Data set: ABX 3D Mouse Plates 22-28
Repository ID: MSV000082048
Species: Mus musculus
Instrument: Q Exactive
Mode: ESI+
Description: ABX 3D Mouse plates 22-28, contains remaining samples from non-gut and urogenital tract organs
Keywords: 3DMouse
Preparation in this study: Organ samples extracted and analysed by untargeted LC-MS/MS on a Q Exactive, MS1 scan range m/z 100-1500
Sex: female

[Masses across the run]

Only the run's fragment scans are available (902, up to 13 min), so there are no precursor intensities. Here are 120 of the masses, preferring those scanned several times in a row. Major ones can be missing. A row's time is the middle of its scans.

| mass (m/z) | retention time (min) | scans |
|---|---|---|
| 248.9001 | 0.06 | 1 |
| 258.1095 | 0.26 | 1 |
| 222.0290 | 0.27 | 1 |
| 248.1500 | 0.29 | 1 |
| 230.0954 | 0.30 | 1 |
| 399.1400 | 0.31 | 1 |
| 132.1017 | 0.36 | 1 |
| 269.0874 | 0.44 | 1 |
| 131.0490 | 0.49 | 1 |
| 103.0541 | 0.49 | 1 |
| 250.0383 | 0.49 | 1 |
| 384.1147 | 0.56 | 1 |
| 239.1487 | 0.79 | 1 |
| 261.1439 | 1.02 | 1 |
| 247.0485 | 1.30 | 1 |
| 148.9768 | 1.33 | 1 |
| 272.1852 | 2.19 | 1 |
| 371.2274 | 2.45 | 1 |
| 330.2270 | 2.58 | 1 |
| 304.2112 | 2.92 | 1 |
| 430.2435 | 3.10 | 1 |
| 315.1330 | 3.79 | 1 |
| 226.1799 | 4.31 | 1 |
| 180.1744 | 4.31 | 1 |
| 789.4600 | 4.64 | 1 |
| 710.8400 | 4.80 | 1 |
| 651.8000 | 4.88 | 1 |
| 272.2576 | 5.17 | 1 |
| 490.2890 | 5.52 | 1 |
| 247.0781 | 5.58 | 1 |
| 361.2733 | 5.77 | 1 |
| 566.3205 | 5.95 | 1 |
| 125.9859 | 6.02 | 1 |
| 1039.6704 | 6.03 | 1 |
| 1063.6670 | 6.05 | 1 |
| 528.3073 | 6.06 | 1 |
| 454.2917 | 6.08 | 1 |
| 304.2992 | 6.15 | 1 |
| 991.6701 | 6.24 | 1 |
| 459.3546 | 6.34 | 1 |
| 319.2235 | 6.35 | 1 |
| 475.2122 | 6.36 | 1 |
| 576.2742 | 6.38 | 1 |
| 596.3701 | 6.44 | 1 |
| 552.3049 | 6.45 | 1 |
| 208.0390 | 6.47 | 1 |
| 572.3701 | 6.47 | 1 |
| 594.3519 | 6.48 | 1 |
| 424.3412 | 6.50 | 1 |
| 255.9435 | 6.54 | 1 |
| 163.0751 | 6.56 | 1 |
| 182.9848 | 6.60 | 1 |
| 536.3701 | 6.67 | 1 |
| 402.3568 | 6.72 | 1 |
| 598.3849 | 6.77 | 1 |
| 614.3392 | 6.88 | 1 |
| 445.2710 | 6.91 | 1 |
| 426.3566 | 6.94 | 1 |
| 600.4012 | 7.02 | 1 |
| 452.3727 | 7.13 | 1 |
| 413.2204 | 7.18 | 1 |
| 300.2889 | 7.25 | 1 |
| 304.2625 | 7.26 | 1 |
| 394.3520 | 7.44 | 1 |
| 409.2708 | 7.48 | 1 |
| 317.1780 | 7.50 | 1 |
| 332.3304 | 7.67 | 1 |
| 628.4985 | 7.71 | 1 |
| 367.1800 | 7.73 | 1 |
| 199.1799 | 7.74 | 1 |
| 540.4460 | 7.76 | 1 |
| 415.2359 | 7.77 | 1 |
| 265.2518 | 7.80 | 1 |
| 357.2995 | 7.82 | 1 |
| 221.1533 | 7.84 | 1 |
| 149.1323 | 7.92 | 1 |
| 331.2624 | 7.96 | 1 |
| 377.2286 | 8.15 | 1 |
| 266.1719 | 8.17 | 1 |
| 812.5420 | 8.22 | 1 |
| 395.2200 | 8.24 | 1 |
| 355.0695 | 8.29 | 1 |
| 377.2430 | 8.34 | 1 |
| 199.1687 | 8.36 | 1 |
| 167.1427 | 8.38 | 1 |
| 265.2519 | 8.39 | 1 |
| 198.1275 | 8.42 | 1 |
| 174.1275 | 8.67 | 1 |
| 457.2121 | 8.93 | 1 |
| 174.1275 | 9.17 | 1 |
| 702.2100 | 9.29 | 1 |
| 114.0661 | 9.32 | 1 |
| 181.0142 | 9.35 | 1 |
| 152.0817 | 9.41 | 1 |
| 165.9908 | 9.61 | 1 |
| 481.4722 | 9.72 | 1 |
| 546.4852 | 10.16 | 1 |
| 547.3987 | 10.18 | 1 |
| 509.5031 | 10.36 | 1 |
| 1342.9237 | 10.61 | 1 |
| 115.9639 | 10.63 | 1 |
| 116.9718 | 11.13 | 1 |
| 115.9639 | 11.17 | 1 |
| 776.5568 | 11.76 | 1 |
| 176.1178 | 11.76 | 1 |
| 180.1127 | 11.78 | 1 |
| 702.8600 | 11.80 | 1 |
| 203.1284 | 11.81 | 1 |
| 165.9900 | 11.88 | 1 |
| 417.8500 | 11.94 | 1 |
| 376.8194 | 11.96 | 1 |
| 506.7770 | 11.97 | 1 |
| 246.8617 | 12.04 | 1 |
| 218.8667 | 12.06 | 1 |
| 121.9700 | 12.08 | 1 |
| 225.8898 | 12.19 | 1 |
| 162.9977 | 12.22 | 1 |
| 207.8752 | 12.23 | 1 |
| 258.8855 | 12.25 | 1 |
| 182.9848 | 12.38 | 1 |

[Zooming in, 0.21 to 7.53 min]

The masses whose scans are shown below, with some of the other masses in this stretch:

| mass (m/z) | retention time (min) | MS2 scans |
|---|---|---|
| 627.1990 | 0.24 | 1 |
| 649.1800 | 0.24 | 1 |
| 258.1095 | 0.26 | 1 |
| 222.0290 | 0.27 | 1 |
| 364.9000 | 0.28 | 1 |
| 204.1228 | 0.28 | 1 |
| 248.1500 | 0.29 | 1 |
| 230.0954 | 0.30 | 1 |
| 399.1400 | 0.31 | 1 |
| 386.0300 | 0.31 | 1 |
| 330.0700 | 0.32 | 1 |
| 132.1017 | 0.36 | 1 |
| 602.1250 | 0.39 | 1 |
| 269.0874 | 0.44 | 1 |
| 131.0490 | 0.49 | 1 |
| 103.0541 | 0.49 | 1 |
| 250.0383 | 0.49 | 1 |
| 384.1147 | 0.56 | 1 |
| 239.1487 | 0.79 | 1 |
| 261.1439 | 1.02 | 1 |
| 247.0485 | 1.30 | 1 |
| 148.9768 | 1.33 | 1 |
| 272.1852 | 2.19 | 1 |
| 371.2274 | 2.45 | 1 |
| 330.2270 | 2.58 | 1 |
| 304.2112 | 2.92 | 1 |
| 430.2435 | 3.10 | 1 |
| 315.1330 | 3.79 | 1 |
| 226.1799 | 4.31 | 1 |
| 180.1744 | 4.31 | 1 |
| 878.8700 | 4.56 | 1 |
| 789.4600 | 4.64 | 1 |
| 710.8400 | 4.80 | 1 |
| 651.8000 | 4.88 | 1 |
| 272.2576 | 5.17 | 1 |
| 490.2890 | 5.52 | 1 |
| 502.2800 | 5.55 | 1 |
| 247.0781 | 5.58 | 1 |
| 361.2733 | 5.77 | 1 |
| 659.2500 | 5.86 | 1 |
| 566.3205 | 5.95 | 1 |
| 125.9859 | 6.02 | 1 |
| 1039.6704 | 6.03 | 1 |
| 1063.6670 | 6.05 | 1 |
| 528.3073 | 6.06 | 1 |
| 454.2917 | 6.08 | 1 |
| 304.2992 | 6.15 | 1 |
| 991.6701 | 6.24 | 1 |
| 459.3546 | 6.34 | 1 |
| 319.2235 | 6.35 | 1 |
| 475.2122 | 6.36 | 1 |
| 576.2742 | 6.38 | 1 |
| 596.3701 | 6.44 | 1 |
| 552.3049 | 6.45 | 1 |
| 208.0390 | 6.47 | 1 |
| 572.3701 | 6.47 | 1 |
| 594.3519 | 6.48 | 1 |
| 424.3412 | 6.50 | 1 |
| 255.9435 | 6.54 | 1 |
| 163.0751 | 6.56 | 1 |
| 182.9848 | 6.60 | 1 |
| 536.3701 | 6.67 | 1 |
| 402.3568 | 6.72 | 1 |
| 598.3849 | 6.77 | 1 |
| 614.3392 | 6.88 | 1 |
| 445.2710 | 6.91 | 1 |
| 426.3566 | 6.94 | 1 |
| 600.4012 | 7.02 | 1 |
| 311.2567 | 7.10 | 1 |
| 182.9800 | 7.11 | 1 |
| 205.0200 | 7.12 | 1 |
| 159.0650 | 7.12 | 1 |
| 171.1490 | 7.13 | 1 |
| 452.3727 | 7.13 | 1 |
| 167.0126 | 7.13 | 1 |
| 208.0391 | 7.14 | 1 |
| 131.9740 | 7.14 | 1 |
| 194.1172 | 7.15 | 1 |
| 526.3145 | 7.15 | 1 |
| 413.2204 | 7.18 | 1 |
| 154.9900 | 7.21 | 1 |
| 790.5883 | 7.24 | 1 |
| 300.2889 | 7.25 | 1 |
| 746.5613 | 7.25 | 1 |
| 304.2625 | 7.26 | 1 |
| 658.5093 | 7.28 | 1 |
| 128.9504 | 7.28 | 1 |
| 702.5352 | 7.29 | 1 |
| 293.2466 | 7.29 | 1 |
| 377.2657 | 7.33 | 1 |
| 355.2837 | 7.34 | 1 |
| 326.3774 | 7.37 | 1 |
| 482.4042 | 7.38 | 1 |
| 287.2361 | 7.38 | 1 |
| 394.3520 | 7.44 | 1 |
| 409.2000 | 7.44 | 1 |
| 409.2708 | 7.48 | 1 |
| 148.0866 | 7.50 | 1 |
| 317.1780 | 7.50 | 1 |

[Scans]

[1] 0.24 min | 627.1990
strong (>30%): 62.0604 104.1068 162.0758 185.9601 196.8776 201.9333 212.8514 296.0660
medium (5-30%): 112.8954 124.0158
Small ions: 104.1068 C5H14NO+, 62.0604 C2H8NO+. Often a marker: 104.1068 (choline); isomers are possible.

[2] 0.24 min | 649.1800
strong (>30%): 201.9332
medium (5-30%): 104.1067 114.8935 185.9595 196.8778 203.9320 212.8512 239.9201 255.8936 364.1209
Small ions: 104.1067 C5H14NO+.

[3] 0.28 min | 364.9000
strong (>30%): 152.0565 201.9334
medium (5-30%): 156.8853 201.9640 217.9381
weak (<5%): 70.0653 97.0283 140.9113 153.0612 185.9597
Reads as inorganic or metal-containing ion.

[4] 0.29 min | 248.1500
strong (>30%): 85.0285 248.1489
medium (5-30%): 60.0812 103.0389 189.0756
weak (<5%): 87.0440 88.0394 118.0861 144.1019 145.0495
Probably CAR 4:0;O, C11H21NO5, as [M+H]+.
Annotated peaks:
248.1489 = precursor
189.0756 = C8H13O5+ (loss of C3H9N)
144.1019 = C7H14NO2+
103.0389 = C4H7O3+
87.0440 = C4H7O2+
85.0285 = C4H5O2+
60.0812 = C3H10N+

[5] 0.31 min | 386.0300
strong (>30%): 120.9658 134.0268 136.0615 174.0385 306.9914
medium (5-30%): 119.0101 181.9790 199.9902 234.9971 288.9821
Small ions: 136.0615 C5H6N5+. Often a marker: 136.0615 (protonated adenine); isomers are possible.

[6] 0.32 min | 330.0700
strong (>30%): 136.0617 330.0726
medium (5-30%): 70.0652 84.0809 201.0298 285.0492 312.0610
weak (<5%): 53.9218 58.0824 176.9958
Mass differences fit CH3NO to 285.0492. Small ions: 136.0617 C5H6N5+, 84.0809 C5H10N+, 70.0652 C4H8N+. Often a marker: 136.0617 (protonated adenine); isomers are possible.

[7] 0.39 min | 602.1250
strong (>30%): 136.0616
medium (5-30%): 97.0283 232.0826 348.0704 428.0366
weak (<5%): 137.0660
C18H30N5O14P2+; most likely C18H29N5O14P2 as [M+H]+. No structure assigned. Likely class: Purine nucleotides.
Structure candidates for C18H29N5O14P2 [M+H]+, most likely first:
CC(C)OC1OC(COP(=O)(O)OP(=O)(O)OCC2OC(n3cnc4c(N)ncnc43)C(O)C2O)C(O)C1O 0.13
CCCOC1OC(COP(=O)(O)OP(=O)(O)OCC2OC(n3cnc4c(N)ncnc43)C(O)C2O)C(O)C1O 0.04
other 0.83
Annotated peaks:
232.0826 = C10H10N5O2+
136.0616 = C5H6N5+
97.0283 = C5H5O2+

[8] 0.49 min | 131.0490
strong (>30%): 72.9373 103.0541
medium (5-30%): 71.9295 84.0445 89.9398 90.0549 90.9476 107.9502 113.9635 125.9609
The ion is C9H7O+. Much of the strong signal is not assigned to this ion.

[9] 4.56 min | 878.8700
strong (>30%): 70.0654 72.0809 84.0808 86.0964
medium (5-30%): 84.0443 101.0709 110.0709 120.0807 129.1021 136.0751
Small ions: 129.1021 C6H13N2O+, 120.0807 C8H10N+, 110.0709 C5H8N3+, 101.0709 C4H9N2O+, 86.0964 C5H12N+, 84.0808 C5H10N+, 84.0443 C4H6NO+, 72.0809 C4H10N+, 70.0654 C4H8N+. Often a marker: 86.0964 (leucine or isoleucine immonium), 84.0808 (lysine or pipecolate immonium), 84.0443 (glutamate or glutamine fragment); isomers are possible.

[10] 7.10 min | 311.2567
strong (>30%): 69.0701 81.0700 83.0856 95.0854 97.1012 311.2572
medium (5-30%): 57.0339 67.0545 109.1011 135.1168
Tentatively the lipid MG 16:1 (C19H36O4, [M+H-H2O]+).
Annotated peaks:
311.2572 = precursor
135.1168 = C10H15+
109.1011 = C8H13+
97.1012 = C7H13+
95.0854 = C7H11+
83.0856 = C6H11+
81.0700 = C6H9+
69.0701 = C5H9+
67.0545 = C5H7+
57.0339 = C3H5O+

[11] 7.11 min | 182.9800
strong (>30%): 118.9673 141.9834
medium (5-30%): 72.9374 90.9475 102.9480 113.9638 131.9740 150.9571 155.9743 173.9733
Reads as inorganic or metal-containing ion.

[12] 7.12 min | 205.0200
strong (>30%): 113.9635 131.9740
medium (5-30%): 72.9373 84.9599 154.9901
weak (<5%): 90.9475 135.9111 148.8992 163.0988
Reads as inorganic or metal-containing ion.

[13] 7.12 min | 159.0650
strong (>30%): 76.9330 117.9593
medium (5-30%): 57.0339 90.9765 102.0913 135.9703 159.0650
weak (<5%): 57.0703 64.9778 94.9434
Reads as inorganic or metal-containing ion. This scan alone may not settle the call.

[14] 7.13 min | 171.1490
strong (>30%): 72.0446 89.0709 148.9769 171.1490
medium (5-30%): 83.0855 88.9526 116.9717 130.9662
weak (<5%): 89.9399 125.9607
[M+H]+ of C9H18N2O; a weak lead is 3-Cyclohexyl-1,1-dimethylurea, CN(C)C(=O)NC1CCCCC1 or something close to it.
Structure candidates for C9H18N2O [M+H]+, most likely first:
3-Cyclohexyl-1,1-dimethylurea, CN(C)C(=O)NC1CCCCC1 0.37
other 0.63
Annotated peaks:
171.1490 = precursor
89.0709 = C3H9N2O+ (loss of C6H10)
83.0855 = C6H11+ (loss of C3H8N2O)
72.0446 = C3H6NO+ (loss of C6H13N)

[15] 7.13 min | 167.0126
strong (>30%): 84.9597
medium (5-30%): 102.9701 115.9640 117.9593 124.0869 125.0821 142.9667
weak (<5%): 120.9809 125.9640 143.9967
Reads as inorganic or metal-containing ion.

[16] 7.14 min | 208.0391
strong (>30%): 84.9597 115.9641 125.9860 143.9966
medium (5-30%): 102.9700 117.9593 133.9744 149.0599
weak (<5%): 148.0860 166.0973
Likely calcium adduct ion: CaC7H10N3O2+.

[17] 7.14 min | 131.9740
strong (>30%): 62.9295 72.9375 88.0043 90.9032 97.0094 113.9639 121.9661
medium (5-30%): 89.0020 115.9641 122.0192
Likely iron adduct ion: FeC2H6NO2+. This scan alone may not settle the call.

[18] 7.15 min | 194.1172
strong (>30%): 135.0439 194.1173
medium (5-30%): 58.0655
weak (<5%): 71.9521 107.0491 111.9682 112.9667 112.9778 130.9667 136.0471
[M]+ of C11H16NO2; best candidate, uncertain: (4-carboxyphenyl)methyl-trimethylazanium, C[N+](C)(C)Cc1ccc(C(=O)O)cc1.
Structure candidates for C11H16NO2 [M]+, most likely first:
(4-carboxyphenyl)methyl-trimethylazanium, C[N+](C)(C)Cc1ccc(C(=O)O)cc1 0.57
(3-carboxyphenyl)methyl-trimethylazanium, C[N+](C)(C)Cc1cccc(C(=O)O)c1 0.06
other 0.37
Annotated peaks:
194.1173 = precursor
135.0439 = C8H7O2+ (loss of C3H9N)
58.0655 = C3H8N+

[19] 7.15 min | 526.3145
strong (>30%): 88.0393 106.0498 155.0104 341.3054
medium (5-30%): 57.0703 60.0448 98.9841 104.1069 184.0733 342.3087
Tentatively the lipid LPS 18:0 (C24H48NO9P, [M+H]+).
Annotated peaks:
341.3054 = C21H41O3+
184.0733 = C5H15NO4P+
155.0104 = C3H8O5P+
106.0498 = C3H8NO3+
104.1069 = C5H14NO+
98.9841 = H4O4P+
88.0393 = C3H6NO2+
60.0448 = C2H6NO+
57.0703 = C4H9+

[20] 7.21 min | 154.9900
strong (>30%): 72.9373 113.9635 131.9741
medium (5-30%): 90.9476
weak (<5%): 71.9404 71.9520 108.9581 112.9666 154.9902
Reads as inorganic or metal-containing ion.

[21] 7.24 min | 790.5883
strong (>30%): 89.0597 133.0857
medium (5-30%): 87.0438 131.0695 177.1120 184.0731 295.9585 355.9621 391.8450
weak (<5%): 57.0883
Best ion formula, uncertain: C39H84NO14+.
Structure candidates for C39H80O14 [M+NH4]+, most likely first:
CCCCCCCCCCCCCOCCOCCOCCOCCOCCOCCOCCOCCOCCOCCOCCOCCOCCO 0.47
other 0.53
Annotated peaks:
177.1120 = C8H17O4+
133.0857 = C6H13O3+
131.0695 = C6H11O3+
89.0597 = C4H9O2+
87.0438 = C4H7O2+

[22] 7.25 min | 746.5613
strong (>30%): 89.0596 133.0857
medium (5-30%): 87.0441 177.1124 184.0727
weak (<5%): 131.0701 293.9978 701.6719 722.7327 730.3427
C37H80NO13+; most likely C37H76O13 as [M+NH4]+. No structure assigned. Likely class: Organooxygen compounds.
Structure candidates for C37H76O13 [M+NH4]+, most likely first:
CCCCCCCCCCCCCOCCOCCOCCOCCOCCOCCOCCOCCOCCOCCOCCOCCO 0.46
CC(C)CCCCCCCCCCOCCOCCOCCOCCOCCOCCOCCOCCOCCOCCOCCOCCO 0.04
other 0.50
Annotated peaks:
177.1124 = C8H17O4+
133.0857 = C6H13O3+
89.0596 = C4H9O2+
87.0441 = C4H7O2+

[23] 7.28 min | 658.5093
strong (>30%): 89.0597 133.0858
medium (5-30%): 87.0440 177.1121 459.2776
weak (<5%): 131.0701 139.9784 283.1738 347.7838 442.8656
C33H72NO11+; most likely C33H68O11 as [M+NH4]+. No structure assigned. Likely class: Organooxygen compounds.
Structure candidates for C33H68O11 [M+NH4]+, most likely first:
C13-Alcohol-10-ethoxylate, CCCCCCCCCCCCCOCCOCCOCCOCCOCCOCCOCCOCCOCCOCCO 0.23
CCCCCCCCCCCC(C)OCCOCCOCCOCCOCCOCCOCCOCCOCCOCCO 0.20
CC(C)CCCCCCCCCCOCCOCCOCCOCCOCCOCCOCCOCCOCCOCCO 0.05
other 0.52
Annotated peaks:
177.1121 = C8H17O4+
133.0858 = C6H13O3+
89.0597 = C4H9O2+
87.0440 = C4H7O2+

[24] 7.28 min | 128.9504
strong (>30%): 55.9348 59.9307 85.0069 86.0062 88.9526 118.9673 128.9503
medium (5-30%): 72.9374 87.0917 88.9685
Reads as inorganic or metal-containing ion.

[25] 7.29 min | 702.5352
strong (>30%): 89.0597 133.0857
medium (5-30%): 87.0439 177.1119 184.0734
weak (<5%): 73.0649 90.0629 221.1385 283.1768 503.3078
Best ion formula, uncertain: C35H76NO12+.
Structure candidates for C35H72O12 [M+NH4]+, most likely first:
CCCCCCCCCCCCCOCCOCCOCCOCCOCCOCCOCCOCCOCCOCCOCCO 0.41
other 0.59
Annotated peaks:
177.1119 = C8H17O4+
133.0857 = C6H13O3+
89.0597 = C4H9O2+
87.0439 = C4H7O2+

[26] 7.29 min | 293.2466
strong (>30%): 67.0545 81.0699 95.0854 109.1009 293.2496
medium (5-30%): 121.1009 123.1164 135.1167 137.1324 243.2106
Probably FA 18:3 methyl ester, C19H32O2, as [M+H]+.
Annotated peaks:
293.2496 = precursor
243.2106 = C18H27+
137.1324 = C10H17+
135.1167 = C10H15+
123.1164 = C9H15+
121.1009 = C9H13+
109.1009 = C8H13+
95.0854 = C7H11+
81.0699 = C6H9+
67.0545 = C5H7+

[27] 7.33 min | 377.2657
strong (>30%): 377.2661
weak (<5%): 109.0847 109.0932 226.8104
The ion is C21H38NaO4+. This ion alone may not settle the call.

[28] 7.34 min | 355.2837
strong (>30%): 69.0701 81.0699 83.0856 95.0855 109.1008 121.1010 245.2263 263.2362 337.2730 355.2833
C21H39O4+; most likely C21H38O4 as [M+H]+. No structure assigned.
Annotated peaks:
355.2833 = precursor
337.2730 = C21H37O3+ (loss of H2O)
263.2362 = C18H31O+ (loss of C3H8O3)
245.2263 = C18H29+
121.1010 = C9H13+
109.1008 = C8H13+
95.0855 = C7H11+
83.0856 = C6H11+
81.0699 = C6H9+
69.0701 = C5H9+

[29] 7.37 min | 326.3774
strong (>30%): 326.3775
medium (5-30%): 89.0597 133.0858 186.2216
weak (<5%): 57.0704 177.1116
The ion is C22H48N+.

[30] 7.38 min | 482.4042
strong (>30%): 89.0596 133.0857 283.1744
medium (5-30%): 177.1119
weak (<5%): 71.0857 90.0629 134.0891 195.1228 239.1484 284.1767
C25H56NO7+; most likely C25H52O7 as [M+NH4]+. No structure assigned. Likely class: Organooxygen compounds.
Structure candidates for C25H52O7 [M+NH4]+, most likely first:
CCCCCCCCCCCCCOCCOCCOCCOCCOCCOCCO 0.27
CCCCCCCCCCCC(C)OCCOCCOCCOCCOCCOCCO (in silico) 0.08
other 0.65
Annotated peaks:
283.1744 = C12H27O7+

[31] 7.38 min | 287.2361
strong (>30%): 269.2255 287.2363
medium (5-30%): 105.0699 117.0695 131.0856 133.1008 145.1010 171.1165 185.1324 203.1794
C20H31O+; most likely C20H32O2 as [M+H-H2O]+. No structure assigned.
Annotated peaks:
287.2363 = precursor
269.2255 = C20H29+ (loss of H2O)
203.1794 = C15H23+ (loss of C5H8O)
185.1324 = C14H17+
171.1165 = C13H15+
145.1010 = C11H13+
133.1008 = C10H13+
131.0856 = C10H11+
117.0695 = C9H9+
105.0699 = C8H9+

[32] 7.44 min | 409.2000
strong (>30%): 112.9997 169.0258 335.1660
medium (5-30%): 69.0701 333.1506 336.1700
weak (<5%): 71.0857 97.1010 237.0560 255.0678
Best ion formula, uncertain: C25H29O5+. This spectrum alone may not be enough to confirm it.

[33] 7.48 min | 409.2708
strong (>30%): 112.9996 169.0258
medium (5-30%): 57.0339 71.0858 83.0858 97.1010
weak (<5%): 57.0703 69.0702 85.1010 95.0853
C20H42O6P+; most likely C20H41O6P as [M+H]+. No structure assigned.
Structure candidates for C20H41O6P [M+H]+, most likely first:
CCCCCCCCCCCCCCCC1OCC(COP(=O)(O)OC)O1 (in silico) 0.19
other 0.81
Annotated peaks:
169.0258 = C4H10O5P+
112.9996 = CH6O4P+
97.1010 = C7H13+
83.0858 = C6H11+
71.0858 = C5H11+
69.0702 = C5H9+
57.0703 = C4H9+
57.0339 = C3H5O+

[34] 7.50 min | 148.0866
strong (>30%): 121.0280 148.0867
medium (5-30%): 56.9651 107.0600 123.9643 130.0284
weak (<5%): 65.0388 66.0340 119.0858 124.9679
Best ion formula, uncertain: C8H10N3+.

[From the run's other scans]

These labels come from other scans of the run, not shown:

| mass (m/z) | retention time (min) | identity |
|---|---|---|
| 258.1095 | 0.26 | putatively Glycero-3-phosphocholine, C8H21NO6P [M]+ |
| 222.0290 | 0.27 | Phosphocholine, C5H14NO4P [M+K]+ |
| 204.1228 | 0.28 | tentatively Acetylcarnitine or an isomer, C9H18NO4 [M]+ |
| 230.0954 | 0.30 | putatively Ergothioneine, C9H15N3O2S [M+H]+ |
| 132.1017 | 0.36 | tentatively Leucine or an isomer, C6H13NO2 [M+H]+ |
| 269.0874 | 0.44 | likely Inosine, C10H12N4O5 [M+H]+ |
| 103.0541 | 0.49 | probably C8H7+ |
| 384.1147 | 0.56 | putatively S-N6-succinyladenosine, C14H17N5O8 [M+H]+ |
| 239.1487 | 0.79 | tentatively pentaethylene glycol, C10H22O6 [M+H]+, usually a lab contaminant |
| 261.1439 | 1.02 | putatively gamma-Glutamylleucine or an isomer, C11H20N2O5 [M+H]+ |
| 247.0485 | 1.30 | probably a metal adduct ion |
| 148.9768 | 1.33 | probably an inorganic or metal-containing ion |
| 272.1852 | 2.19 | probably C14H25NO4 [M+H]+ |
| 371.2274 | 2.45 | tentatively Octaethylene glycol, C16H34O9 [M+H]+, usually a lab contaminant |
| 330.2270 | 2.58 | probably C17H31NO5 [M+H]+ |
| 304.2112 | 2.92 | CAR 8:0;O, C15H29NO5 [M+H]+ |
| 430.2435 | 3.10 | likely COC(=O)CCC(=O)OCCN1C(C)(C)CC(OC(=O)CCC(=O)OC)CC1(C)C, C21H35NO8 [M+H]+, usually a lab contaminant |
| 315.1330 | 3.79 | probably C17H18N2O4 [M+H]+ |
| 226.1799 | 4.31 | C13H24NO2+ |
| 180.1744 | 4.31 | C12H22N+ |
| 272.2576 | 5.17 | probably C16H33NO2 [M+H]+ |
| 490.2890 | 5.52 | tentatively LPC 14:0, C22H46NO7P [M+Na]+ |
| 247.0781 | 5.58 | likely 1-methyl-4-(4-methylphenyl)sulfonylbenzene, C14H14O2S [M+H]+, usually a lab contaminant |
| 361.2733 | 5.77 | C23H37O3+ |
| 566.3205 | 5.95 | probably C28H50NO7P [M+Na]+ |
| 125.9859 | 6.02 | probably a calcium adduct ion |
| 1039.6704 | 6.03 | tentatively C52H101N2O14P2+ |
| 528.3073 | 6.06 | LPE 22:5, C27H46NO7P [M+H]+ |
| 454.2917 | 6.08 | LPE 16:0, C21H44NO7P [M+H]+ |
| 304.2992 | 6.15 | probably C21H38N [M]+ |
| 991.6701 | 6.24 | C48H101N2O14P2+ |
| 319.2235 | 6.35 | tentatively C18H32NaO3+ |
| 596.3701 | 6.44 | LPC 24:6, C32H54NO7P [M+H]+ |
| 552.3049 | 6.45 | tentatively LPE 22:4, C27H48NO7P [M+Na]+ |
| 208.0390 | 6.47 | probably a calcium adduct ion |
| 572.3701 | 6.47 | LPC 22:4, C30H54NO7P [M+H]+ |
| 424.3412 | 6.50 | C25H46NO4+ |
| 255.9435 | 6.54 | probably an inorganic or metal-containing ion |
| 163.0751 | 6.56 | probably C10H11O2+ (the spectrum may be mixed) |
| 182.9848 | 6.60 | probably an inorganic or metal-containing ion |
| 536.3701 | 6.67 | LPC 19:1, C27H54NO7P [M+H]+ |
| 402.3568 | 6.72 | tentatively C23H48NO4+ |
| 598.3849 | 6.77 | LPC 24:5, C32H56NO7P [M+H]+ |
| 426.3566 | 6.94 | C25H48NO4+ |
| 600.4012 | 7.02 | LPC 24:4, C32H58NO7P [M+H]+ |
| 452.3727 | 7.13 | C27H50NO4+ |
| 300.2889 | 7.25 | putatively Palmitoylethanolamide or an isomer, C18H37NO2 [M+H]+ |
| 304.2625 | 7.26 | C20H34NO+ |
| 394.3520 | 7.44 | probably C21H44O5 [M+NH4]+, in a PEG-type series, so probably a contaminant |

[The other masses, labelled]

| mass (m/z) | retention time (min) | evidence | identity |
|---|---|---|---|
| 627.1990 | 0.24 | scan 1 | unknown |
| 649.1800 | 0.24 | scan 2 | unknown |
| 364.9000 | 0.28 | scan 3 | probably an inorganic or metal-containing ion |
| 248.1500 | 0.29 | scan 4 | likely CAR 4:0;O, C11H21NO5 [M+H]+ |
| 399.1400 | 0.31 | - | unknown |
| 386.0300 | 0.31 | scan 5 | unknown |
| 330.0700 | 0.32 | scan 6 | unknown |
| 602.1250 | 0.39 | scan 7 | probably C18H29N5O14P2 [M+H]+ |
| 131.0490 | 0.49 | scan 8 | probably C9H7O+ (the spectrum may be mixed) |
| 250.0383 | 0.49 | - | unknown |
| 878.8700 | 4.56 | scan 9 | unknown |
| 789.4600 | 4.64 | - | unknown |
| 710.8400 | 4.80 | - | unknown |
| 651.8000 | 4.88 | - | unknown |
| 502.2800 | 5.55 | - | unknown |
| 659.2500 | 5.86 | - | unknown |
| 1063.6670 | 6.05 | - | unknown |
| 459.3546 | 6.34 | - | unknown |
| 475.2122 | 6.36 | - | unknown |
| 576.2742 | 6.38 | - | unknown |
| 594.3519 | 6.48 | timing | probably [M+Na]+ of the molecule that gives 572.3701 (LPC 22:4) |
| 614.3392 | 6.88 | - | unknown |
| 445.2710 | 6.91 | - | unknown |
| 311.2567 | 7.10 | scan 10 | tentatively MG 16:1, C19H36O4 [M+H-H2O]+ |
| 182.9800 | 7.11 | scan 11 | probably an inorganic or metal-containing ion |
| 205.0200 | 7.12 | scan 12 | probably an inorganic or metal-containing ion |
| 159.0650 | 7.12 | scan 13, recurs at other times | probably an inorganic or metal-containing ion (perhaps background, or a peak's tail) |
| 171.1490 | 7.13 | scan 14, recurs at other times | tentatively 3-Cyclohexyl-1,1-dimethylurea or an isomer, C9H18N2O [M+H]+ (perhaps background, or a peak's tail) |
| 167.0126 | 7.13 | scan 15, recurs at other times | probably an inorganic or metal-containing ion (perhaps background, or a peak's tail) |
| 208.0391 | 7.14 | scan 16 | probably a calcium adduct ion |
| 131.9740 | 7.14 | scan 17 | probably an iron adduct ion |
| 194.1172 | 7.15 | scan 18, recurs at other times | tentatively (4-carboxyphenyl)methyl-trimethylazanium, C11H16NO2 [M]+, usually a lab contaminant (perhaps background, or a peak's tail) |
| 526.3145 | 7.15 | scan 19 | tentatively LPS 18:0, C24H48NO9P [M+H]+ |
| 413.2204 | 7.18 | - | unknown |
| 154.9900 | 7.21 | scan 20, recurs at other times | probably an inorganic or metal-containing ion (perhaps background, or a peak's tail) |
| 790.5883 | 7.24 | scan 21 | tentatively C39H84NO14+ |
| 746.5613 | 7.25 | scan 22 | probably C37H76O13 [M+NH4]+ |
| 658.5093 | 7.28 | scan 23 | probably C33H68O11 [M+NH4]+ |
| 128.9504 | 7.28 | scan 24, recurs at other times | probably an inorganic or metal-containing ion (perhaps background, or a peak's tail) |
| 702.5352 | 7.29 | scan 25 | tentatively C35H76NO12+ |
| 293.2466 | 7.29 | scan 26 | likely FA 18:3 methyl ester, C19H32O2 [M+H]+ |
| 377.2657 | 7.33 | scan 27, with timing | probably [M+Na]+ of the molecule that gives 355.2837 (C21H38O4) |
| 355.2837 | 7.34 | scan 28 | probably C21H38O4 [M+H]+ |
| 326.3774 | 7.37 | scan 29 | probably C22H48N+ |
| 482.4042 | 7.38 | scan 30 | probably C25H52O7 [M+NH4]+, in a PEG-type series, so probably a contaminant |
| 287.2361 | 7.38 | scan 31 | probably C20H32O2 [M+H-H2O]+ |
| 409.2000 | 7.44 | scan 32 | tentatively C25H29O5+ |
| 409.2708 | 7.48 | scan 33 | probably C20H41O6P [M+H]+ |
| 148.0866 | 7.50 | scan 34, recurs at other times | tentatively C8H10N3+ (perhaps background, or a peak's tail) |
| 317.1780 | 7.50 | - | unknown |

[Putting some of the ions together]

- At 6.47 min, 2 masses probably come from one molecule, LPC 22:4 (C30H54NO7P): 572.3701 [M+H]+ and 594.3519 [M+Na]+.
- At 7.34 min, 2 masses probably come from one molecule, C21H38O4: 355.2837 [M+H]+ and 377.2657 [M+Na]+.